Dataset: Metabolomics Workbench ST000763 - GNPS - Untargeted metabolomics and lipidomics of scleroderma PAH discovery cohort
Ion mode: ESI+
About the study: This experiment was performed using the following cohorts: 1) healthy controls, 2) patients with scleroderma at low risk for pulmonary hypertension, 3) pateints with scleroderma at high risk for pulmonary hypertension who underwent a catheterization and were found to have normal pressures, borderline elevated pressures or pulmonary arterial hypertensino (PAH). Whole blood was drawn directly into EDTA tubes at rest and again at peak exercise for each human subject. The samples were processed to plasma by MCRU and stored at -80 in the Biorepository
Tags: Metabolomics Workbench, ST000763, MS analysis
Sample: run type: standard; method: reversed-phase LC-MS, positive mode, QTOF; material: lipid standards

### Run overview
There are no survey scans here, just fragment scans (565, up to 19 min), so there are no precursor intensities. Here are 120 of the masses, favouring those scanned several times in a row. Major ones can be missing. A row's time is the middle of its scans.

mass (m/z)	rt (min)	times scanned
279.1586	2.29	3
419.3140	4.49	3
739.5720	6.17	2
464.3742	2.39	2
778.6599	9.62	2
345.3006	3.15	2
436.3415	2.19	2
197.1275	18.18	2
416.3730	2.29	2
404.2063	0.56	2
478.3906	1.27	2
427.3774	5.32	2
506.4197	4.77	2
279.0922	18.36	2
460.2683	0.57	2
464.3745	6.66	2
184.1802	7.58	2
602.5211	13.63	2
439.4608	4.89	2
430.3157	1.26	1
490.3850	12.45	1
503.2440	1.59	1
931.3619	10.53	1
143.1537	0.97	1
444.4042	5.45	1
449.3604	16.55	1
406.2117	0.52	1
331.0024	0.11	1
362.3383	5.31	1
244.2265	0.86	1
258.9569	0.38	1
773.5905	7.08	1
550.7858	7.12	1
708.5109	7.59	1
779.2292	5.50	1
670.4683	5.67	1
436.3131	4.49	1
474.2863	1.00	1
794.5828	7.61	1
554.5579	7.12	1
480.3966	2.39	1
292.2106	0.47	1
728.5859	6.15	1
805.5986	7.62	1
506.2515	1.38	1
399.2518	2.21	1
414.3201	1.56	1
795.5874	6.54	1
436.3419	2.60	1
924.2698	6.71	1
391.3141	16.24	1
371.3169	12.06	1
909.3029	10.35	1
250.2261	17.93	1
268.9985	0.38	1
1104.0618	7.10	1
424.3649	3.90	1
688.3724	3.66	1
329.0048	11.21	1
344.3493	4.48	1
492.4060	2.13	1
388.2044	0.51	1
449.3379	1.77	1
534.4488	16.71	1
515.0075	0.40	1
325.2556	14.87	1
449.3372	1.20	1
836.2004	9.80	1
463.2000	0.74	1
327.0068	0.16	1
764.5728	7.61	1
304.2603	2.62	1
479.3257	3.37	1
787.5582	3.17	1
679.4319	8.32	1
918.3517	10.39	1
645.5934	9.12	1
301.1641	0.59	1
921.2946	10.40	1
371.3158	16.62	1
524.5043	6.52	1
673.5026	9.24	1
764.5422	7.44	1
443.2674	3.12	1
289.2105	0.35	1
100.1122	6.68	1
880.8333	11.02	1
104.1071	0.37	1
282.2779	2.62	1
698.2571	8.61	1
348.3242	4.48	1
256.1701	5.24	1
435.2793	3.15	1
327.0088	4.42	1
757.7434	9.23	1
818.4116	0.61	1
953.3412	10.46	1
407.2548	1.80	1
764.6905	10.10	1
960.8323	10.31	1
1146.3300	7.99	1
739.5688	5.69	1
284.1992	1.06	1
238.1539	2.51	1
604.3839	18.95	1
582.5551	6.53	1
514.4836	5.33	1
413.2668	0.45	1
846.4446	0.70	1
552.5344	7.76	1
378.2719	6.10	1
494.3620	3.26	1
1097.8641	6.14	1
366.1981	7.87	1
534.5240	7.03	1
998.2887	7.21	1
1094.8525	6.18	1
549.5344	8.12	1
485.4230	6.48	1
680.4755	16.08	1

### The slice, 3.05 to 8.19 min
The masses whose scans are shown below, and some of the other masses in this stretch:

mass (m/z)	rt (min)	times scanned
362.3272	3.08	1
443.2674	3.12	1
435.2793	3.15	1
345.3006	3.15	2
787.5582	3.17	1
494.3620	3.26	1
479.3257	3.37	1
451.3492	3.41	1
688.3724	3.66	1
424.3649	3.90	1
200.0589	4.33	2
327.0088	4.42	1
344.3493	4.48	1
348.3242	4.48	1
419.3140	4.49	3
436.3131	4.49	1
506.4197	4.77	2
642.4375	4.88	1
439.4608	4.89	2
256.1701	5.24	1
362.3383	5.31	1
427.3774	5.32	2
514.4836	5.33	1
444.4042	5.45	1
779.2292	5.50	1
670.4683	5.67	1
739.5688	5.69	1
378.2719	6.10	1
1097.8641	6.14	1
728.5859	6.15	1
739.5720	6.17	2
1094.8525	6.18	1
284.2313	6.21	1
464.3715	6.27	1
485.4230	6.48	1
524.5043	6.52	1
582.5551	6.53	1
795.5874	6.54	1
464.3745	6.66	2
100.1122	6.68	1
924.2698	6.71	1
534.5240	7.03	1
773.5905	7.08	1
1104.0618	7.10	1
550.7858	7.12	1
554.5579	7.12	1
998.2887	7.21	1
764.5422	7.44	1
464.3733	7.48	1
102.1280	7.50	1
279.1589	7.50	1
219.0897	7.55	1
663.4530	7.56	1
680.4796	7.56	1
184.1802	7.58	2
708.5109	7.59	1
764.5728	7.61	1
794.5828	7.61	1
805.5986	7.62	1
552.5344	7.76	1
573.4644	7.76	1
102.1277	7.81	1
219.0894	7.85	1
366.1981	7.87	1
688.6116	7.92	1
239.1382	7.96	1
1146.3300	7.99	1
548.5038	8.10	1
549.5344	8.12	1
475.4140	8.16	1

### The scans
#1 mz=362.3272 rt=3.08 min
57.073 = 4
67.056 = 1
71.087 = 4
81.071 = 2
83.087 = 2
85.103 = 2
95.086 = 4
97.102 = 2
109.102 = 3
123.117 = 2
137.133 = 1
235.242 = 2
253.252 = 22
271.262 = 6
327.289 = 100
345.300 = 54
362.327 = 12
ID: Likely the lipid MG 17:0 (C20H40O4, [M+NH4]+). Estimated probability 0.83.
Annotated peaks:
  95.086 = C7H11+
  253.252 = C17H33O+
  271.262 = C17H35O2+ (C3H9NO2 lost)
  327.289 = C20H39O3+ (H2O + NH3 lost)
  345.300 = C20H41O4+ (NH3 lost)
  362.327 = C20H44NO4+ precursor

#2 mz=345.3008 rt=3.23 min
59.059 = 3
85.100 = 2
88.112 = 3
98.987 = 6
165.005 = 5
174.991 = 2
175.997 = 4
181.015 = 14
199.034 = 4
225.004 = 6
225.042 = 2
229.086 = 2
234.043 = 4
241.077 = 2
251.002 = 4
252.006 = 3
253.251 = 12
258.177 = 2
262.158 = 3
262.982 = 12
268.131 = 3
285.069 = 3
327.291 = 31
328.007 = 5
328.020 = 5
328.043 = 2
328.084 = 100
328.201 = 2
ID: Comes out with scan 1, and the two masses fit one molecule, C20H40O4, as [M+NH4]+ there and [M+H]+ here. So this ion is probably C20H41O4+.

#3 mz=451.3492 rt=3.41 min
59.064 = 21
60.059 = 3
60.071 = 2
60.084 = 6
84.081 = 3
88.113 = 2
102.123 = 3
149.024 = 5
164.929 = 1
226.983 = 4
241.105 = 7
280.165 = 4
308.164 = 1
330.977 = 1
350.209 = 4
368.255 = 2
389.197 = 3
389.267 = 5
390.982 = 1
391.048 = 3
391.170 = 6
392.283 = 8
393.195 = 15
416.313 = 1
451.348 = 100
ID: By mass alone: 88.113 C5H14N+, 84.081 C5H10N+. Formula: undetermined. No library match.

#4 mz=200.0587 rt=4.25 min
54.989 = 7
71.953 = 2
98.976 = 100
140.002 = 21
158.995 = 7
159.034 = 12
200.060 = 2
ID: Probably not a sample metabolite as such: calcium adduct ion, CaC7H14NO3+. Estimated probability 0.58.

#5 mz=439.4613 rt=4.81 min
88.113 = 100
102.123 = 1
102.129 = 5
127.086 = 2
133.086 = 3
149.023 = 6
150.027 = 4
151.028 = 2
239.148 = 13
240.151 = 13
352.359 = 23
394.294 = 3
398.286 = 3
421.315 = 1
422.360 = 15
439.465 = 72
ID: Tentative composition C28H59N2O+. A better scan would help confirm this.

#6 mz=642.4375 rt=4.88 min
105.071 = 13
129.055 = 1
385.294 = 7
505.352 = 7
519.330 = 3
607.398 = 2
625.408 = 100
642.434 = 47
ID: Tentative composition C38H60NO7+. Estimated probability 0.51.
Possible structures for C38H56O7 [M+NH4]+ (probability):
  CCCCCCCCCCCCCCCC(=O)OCC(O)C1OC(c2ccc(C)cc2)OC2COC(c3ccc(C)cc3)OC21 (in silico) (0.10)
  none of these (0.90)
Annotated peaks:
  105.071 = C8H9+
  385.294 = C22H41O5+
  505.352 = C30H49O6+ (C8H11NO lost)
  625.408 = C38H57O7+ (NH3 lost)
  642.434 = C38H60NO7+ precursor

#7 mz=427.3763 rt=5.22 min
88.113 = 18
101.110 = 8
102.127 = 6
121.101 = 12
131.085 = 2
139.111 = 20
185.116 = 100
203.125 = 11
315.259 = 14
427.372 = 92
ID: Ion formula C26H51O4+; adduct and structure open. A better scan would help confirm this.

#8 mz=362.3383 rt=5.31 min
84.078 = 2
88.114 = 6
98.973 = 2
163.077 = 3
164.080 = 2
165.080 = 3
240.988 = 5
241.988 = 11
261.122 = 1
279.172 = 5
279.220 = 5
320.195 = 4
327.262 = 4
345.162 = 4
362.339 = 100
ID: Tentative composition C22H45NNaO+. Another ion of the same compound would help confirm this.

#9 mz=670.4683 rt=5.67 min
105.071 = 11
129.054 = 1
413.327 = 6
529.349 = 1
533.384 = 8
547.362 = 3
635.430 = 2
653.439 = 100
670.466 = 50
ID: [M+NH4]+ of C40H60O7; a weak lead is CCCCCCCCCCCCCCCCCC(=O)OCC(O)C1OC(c2ccc(C)cc2)OC2COC(c3ccc(C)cc3)OC21 or something close to it. Estimated probability 0.59.
Annotated peaks:
  105.071 = C8H9+
  413.327 = C24H45O5+
  533.384 = C32H53O6+ (C8H11NO lost)
  653.439 = C40H61O7+ (NH3 lost)
  670.466 = C40H64NO7+ precursor

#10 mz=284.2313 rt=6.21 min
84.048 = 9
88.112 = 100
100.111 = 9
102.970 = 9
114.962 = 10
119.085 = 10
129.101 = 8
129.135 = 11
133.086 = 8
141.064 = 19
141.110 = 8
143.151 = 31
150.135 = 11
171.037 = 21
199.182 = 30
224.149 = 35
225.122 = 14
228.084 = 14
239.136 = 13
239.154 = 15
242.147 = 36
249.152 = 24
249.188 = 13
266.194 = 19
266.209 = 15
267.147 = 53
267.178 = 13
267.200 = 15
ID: By mass alone: 100.111 C6H14N+, 88.112 C5H14N+. Formula: undetermined. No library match.

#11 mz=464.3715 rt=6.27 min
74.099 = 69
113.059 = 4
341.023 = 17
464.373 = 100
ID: Tentative composition C28H50NO4+. A better scan would help confirm this.

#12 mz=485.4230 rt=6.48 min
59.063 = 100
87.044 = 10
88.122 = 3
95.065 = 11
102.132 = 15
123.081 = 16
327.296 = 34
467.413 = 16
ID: Losses from the precursor: H2O to 467.413. By mass alone: 123.081 C8H11O+, 87.044 C4H7O2+. Formula: undetermined. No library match.

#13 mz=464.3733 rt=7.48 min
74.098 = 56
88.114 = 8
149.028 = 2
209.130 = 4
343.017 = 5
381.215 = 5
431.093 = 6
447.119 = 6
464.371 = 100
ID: Tentative composition C28H50NO4+. A better scan would help confirm this.

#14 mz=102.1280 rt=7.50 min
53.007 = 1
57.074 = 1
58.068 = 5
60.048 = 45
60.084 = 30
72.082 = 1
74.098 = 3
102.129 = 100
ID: Tentative composition C6H16N+.

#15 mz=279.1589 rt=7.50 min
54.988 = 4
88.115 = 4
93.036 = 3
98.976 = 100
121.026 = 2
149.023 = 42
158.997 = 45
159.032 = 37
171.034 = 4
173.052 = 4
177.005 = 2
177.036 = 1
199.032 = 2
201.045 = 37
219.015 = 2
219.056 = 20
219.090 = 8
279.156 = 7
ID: Probably not a sample metabolite as such: calcium adduct ion, CaC10H27N2O4+. Estimated probability 0.73.

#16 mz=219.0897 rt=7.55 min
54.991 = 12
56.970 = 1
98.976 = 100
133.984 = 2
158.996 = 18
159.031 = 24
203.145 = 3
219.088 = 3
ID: Likely metal adduct ion. Estimated probability 0.71.

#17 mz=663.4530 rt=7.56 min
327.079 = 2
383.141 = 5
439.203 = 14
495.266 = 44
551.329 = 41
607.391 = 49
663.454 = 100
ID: Neutral formula C42H63O4P ([M+H]+); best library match Tris(2,4-di-tert-butylphenyl)phosphate, SMILES c1cc(C(C)(C)C)cc(C(C)(C)C)c1OP(=O)(Oc1ccc(C(C)(C)C)cc1C(C)(C)C)Oc1ccc(C(C)(C)C)cc1C(C)(C)C. No standard was run, so an isomer is possible.
Annotated peaks:
  383.141 = C22H24O4P+
  439.203 = C26H32O4P+
  495.266 = C30H40O4P+ (C12H24 lost)
  551.329 = C34H48O4P+ (C8H16 lost)
  607.391 = C38H56O4P+ (C4H8 lost)
  663.454 = C42H64O4P+ precursor

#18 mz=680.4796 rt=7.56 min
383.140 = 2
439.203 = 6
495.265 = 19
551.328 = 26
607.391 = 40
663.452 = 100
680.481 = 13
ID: Appears at about the same time as scan 17, and together they fit one molecule, C42H63O4P, as [M+H]+ there and [M+NH4]+ here. [M+NH4]+ of C42H63O4P, probably Tris(2,4-di-tert-butylphenyl)phosphate, CC(C)(C)c1ccc(OP(=O)(Oc2ccc(C(C)(C)C)cc2C(C)(C)C)Oc2ccc(C(C)(C)C)cc2C(C)(C)C)c(C(C)(C)C)c1. Estimated probability 0.73. Class: Organic phosphoric acids and derivatives.
Possible structures for C42H63O4P [M+NH4]+ (probability):
  Tris(2,4-di-tert-butylphenyl)phosphate, CC(C)(C)c1ccc(OP(=O)(Oc2ccc(C(C)(C)C)cc2C(C)(C)C)Oc2ccc(C(C)(C)C)cc2C(C)(C)C)c(C(C)(C)C)c1 (0.73)
  tris(3,5-ditert-butylphenyl) phosphate, CC(C)(C)c1cc(OP(=O)(Oc2cc(C(C)(C)C)cc(C(C)(C)C)c2)Oc2cc(C(C)(C)C)cc(C(C)(C)C)c2)cc(C(C)(C)C)c1 (0.04)
  none of these (0.23)
Annotated peaks:
  439.203 = C26H32O4P+
  495.265 = C30H40O4P+ (C12H27N lost)
  551.328 = C34H48O4P+ (C8H19N lost)
  607.391 = C38H56O4P+ (C4H11N lost)
  663.452 = C42H64O4P+ (NH3 lost)
  680.481 = C42H67NO4P+ precursor

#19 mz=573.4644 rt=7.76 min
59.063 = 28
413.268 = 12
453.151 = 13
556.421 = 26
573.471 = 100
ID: Ion formula C35H66KO3+; adduct and structure open. Another ion of the same compound would help confirm this.

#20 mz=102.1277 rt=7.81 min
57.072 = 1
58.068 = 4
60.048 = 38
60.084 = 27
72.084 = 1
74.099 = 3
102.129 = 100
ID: Tentative composition C6H16N+.

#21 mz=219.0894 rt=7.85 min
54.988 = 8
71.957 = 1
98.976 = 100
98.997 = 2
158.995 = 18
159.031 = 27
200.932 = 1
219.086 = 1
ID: Likely metal adduct ion. Estimated probability 0.71.

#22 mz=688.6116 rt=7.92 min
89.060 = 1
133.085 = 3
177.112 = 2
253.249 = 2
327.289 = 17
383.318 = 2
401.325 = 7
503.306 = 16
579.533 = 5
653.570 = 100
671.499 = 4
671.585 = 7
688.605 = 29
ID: Candidate ion formulas, none certain: C40H82NO7+ 0.32. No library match.

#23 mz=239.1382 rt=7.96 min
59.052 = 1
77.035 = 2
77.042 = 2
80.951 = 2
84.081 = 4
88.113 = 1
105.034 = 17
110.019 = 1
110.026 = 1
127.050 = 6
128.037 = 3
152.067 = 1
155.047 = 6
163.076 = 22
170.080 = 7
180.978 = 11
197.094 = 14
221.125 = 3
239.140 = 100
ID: By mass alone: 127.050 C5H7N2O2+, 84.081 C5H10N+. Commonly read as 84.081 (lysine or pipecolate immonium), though other structures fit. Formula: undetermined. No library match.

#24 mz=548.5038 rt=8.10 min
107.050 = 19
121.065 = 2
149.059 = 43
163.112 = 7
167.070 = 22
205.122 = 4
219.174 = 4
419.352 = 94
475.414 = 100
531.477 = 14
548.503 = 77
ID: Likely Irganox 1076, CCCCCCCCCCCCCCCCCCOC(=O)CCc1cc(C(C)(C)C)c(O)c(C(C)(C)C)c1 or a close isomer (C35H62O3, [M+NH4]+). Estimated probability 0.87. Class: Fatty Acyls.
Possible structures for C35H62O3 [M+NH4]+ (probability):
  Irganox 1076, CCCCCCCCCCCCCCCCCCOC(=O)CCc1cc(C(C)(C)C)c(O)c(C(C)(C)C)c1 (0.39)
  octadecyl 3-(2,3-ditert-butyl-4-hydroxyphenyl)propanoate, CCCCCCCCCCCCCCCCCCOC(=O)CCc1ccc(O)c(C(C)(C)C)c1C(C)(C)C (0.03)
  none of these (0.58)
Annotated peaks:
  107.050 = C7H7O+
  149.059 = C9H9O2+
  163.112 = C11H15O+
  167.070 = C9H11O3+
  419.352 = C27H47O3+ (C8H19N lost)
  475.414 = C31H55O3+ (C4H11N lost)
  531.477 = C35H63O3+ (NH3 lost)
  548.503 = C35H66NO3+ precursor

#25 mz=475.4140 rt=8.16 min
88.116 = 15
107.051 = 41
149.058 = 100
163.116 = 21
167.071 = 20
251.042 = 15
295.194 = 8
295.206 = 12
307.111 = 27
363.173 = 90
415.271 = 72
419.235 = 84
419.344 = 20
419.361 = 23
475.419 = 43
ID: Ion formula C31H55O3+; adduct and structure open. A better scan would help confirm this.

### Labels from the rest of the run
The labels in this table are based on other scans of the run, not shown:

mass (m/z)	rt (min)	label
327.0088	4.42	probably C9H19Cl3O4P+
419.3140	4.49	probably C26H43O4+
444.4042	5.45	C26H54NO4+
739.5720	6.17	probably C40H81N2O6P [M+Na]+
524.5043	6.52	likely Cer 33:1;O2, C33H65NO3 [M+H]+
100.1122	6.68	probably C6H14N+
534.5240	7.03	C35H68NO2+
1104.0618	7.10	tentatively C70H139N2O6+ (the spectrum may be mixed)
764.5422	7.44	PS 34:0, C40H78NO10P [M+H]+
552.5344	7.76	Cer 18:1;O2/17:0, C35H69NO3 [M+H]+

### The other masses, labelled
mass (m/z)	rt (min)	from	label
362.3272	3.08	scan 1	likely MG 17:0, C20H40O4 [M+NH4]+
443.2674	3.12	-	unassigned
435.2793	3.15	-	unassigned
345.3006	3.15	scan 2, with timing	probably [M+H]+ of the molecule that gives 362.3272 (likely MG 17:0)
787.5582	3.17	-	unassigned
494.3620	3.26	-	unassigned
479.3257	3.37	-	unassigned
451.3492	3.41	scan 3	unassigned
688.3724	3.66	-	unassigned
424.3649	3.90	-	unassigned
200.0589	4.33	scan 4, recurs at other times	probably a calcium adduct ion (perhaps background, or a peak's tail)
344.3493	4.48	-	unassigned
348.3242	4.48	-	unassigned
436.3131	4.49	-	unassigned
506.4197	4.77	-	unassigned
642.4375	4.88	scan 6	tentatively C38H60NO7+
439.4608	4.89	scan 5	tentatively C28H59N2O+
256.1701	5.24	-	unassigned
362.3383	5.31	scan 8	tentatively C22H45NNaO+
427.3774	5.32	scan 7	probably C26H51O4+
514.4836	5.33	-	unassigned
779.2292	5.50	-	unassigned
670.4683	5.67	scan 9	tentatively CCCCCCCCCCCCCCCCCC(=O)OCC(O)C1OC(c2ccc(C)cc2)OC2COC(c3ccc(C)cc3)OC21 or an isomer, C40H60O7 [M+NH4]+, usually a lab contaminant
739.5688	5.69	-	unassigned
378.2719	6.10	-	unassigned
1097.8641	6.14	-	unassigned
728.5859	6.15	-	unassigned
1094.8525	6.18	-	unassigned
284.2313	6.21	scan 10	unassigned
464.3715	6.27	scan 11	tentatively C28H50NO4+
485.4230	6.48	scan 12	unassigned
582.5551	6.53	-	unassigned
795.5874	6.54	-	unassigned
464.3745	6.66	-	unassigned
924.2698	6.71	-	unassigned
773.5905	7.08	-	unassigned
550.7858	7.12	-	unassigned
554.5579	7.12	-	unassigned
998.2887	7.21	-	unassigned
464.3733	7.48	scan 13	tentatively C28H50NO4+
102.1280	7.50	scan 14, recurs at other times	tentatively C6H16N+ (perhaps background, or a peak's tail)
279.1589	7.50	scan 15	probably a calcium adduct ion
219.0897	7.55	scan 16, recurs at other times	probably a metal adduct ion (perhaps background, or a peak's tail)
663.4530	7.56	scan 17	putatively Tris(2,4-di-tert-butylphenyl)phosphate, C42H63O4P [M+H]+, usually a lab contaminant
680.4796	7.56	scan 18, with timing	probably [M+NH4]+ of the molecule that gives 663.4530 (putatively Tris(2,4-di-tert-butylphenyl)phosphate), usually a lab contaminant
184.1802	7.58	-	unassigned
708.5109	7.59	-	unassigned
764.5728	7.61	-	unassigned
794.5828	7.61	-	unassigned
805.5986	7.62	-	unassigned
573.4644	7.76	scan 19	probably C35H66KO3+
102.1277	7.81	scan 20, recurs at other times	tentatively C6H16N+ (perhaps background, or a peak's tail)
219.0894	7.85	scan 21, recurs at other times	probably a metal adduct ion (perhaps background, or a peak's tail)
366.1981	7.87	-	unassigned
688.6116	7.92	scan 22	unassigned
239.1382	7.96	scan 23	unassigned
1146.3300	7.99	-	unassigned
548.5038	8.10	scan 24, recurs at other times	likely Irganox 1076 or an isomer, C35H62O3 [M+NH4]+, usually a lab contaminant (perhaps background, or a peak's tail)
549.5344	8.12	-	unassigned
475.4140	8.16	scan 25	probably C31H55O3+

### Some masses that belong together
- At 3.08 min, 2 masses probably come from one molecule, likely MG 17:0 (C20H40O4): 362.3272 [M+NH4]+ and 345.3006 [M+H]+.
- At 7.56 min, 2 masses probably come from one molecule, putatively Tris(2,4-di-tert-butylphenyl)phosphate (C42H63O4P), usually a lab contaminant: 663.4530 [M+H]+ and 680.4796 [M+NH4]+.